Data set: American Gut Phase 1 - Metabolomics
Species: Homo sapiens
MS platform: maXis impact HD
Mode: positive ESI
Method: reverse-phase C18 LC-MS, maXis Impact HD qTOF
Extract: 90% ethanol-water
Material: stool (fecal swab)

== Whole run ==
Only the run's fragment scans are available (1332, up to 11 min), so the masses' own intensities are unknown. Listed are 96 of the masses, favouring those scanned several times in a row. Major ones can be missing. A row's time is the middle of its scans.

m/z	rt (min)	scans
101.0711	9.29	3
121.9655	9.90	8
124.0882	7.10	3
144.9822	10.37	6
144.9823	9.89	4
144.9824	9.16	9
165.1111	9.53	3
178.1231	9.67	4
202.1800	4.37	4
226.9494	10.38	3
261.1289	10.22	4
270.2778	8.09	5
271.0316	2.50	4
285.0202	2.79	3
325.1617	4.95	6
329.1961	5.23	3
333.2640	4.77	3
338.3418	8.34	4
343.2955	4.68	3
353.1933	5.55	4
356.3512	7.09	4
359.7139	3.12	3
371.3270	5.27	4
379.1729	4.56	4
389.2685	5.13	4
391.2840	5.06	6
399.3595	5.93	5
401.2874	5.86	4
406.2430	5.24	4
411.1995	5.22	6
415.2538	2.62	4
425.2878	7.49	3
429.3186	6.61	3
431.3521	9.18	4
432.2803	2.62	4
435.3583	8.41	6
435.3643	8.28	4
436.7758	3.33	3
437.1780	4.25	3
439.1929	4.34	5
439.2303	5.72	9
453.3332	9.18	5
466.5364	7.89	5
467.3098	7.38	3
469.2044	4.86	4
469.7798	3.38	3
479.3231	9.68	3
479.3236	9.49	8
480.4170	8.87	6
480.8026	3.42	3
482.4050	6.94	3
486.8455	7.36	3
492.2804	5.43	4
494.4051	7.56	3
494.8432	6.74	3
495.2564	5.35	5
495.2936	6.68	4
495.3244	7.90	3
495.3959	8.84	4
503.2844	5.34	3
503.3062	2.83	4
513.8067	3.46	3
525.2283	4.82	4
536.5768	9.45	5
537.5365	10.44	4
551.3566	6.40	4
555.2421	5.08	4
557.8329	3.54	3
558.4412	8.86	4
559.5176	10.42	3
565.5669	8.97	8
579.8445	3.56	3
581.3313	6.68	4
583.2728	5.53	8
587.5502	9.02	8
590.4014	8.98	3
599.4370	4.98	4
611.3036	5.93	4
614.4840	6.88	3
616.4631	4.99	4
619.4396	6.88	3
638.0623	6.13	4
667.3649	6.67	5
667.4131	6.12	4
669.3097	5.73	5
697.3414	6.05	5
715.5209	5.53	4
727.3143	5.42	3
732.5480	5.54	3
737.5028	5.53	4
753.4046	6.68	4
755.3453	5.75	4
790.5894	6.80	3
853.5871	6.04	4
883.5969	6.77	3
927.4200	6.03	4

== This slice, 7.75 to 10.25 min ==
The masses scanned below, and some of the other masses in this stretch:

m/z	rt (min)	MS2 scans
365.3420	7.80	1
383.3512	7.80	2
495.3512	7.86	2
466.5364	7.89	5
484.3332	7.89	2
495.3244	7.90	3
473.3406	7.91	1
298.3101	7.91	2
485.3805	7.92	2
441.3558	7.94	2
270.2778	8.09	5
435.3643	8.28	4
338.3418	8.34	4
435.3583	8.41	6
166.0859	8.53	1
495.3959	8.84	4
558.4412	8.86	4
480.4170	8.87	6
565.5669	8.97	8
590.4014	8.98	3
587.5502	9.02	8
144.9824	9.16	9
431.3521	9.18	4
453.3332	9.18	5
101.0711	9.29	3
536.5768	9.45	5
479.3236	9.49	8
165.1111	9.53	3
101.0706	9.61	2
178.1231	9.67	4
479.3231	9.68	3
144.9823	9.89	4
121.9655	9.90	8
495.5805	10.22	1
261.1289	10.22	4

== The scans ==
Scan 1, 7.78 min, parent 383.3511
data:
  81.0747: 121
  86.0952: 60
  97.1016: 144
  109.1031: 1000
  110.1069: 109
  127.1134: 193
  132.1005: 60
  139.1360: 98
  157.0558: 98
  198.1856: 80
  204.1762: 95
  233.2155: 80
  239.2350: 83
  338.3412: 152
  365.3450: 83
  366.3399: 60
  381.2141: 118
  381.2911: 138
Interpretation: Composition C24H47O3+; not identified further. A better scan would help confirm this. Some main peaks are unassigned, so the spectrum may be mixed.

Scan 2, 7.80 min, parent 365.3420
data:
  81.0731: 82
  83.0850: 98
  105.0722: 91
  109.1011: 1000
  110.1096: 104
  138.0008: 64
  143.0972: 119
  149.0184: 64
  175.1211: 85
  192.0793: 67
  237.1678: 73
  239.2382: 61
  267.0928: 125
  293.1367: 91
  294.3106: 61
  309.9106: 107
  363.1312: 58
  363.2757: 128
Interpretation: Tentative composition C24H45O2+. Estimated probability 0.74.
Peak formulas, by exact mass:
- 109.1011 = C8H13+
- 83.0850 = C6H11+

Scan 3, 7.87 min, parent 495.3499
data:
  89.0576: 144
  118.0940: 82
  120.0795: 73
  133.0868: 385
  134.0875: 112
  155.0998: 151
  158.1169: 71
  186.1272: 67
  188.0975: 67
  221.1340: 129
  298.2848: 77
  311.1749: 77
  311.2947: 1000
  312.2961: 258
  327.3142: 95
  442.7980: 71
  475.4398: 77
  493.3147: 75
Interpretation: Tentative composition C32H47O4+. A better scan would help confirm this.

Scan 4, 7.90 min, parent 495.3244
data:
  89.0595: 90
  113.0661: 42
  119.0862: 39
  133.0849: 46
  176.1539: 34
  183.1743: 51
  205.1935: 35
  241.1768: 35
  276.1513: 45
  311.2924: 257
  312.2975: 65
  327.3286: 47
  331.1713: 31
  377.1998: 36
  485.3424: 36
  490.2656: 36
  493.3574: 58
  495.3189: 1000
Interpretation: Small ions: 119.0862 C9H11+, 89.0595 C4H9O2+. No confident formula. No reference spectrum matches.

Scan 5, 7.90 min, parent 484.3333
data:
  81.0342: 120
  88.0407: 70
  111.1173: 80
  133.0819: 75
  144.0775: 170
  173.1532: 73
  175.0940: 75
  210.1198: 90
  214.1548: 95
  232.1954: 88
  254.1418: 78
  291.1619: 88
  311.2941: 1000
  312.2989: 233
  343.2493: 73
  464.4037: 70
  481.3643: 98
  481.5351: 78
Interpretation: Small ions: 111.1173 C8H15+, 81.0342 C5H5O+. No confident formula. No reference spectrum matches.

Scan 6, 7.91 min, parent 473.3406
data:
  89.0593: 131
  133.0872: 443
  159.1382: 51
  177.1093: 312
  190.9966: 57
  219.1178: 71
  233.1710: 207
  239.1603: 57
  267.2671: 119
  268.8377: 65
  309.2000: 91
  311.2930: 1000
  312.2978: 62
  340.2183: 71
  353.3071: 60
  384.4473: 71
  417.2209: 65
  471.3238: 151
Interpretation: [M+Na]+ of C31H46O2; a weak lead is Phylloquinone, CC(=CCC1=C(C)C(=O)c2ccccc2C1=O)CCCC(C)CCCC(C)CCCC(C)C or something close to it. A better scan would help confirm this. Estimated probability 0.52.
Peak formulas, by exact mass:
- 311.2930 = C20H39O2+
- 267.2671 = C18H35O+
- 219.1178 = C17H15+
- 159.1382 = C9H19O2+

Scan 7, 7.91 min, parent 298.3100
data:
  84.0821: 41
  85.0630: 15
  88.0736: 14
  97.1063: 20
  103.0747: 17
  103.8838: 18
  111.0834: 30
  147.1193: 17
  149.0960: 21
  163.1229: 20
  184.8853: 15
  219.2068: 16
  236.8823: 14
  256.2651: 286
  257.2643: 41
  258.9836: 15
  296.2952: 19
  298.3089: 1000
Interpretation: Composition C19H40NO+; not identified further.

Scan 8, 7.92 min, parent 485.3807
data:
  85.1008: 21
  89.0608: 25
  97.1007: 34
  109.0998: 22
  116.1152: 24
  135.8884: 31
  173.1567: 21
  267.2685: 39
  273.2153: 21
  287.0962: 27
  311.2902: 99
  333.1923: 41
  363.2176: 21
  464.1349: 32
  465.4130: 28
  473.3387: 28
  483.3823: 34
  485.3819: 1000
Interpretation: Tentative composition C28H53O6+. A better scan would help confirm this.

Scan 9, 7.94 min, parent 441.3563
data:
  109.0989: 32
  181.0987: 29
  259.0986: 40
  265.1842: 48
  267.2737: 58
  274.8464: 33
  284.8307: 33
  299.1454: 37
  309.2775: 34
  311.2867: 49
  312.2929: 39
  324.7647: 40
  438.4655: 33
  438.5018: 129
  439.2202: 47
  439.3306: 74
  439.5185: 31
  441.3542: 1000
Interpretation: Tentative composition C26H49O5+. A better scan would help confirm this.

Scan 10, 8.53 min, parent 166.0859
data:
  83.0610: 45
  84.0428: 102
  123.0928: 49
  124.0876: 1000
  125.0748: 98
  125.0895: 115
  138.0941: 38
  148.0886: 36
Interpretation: Composition C9H12NO2+; not identified further. A better scan would help confirm this. Estimated probability 0.91.

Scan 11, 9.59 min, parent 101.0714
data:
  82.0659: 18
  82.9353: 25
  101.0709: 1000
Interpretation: Tentative composition C4H9N2O+.

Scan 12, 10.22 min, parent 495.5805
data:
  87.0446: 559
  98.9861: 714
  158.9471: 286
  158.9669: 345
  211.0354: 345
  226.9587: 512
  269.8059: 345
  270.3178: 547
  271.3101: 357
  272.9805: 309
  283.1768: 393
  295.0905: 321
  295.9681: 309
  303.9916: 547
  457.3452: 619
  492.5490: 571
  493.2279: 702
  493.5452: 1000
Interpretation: Small ions: 87.0446 C4H7O2+. No confident formula. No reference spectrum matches.

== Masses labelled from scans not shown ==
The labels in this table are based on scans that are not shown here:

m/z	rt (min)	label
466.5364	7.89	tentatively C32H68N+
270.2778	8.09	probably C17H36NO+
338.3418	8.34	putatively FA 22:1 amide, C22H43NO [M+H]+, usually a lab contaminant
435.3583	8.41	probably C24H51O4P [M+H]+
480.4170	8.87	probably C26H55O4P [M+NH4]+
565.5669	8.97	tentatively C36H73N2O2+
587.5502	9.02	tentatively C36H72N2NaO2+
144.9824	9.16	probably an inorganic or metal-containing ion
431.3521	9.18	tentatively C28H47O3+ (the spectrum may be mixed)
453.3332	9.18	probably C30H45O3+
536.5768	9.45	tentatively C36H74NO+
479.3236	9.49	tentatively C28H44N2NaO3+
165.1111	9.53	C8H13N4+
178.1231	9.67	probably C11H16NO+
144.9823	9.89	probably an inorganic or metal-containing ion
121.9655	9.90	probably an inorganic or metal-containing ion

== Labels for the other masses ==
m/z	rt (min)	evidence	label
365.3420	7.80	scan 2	tentatively C24H45O2+
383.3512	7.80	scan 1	probably C24H47O3+ (the spectrum may be mixed)
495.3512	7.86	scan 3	tentatively C32H47O4+
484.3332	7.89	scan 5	unlabelled
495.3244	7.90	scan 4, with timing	probably [M+2Na-H]+ of the molecule that gives 473.3406 (tentatively Phylloquinone or an isomer)
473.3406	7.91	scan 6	tentatively Phylloquinone or an isomer, C31H46O2 [M+Na]+
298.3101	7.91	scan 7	probably C19H40NO+
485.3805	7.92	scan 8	tentatively C28H53O6+
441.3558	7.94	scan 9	tentatively C26H49O5+
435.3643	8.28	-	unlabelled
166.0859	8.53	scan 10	probably C9H12NO2+
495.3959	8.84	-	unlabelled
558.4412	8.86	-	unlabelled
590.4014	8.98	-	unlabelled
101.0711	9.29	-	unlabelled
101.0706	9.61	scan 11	tentatively C4H9N2O+
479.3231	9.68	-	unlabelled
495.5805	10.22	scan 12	unlabelled
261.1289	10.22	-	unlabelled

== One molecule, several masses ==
- At 7.91 min, 2 masses probably come from one molecule, tentatively Phylloquinone or an isomer (C31H46O2): 473.3406 [M+Na]+ and 495.3244 [M+2Na-H]+.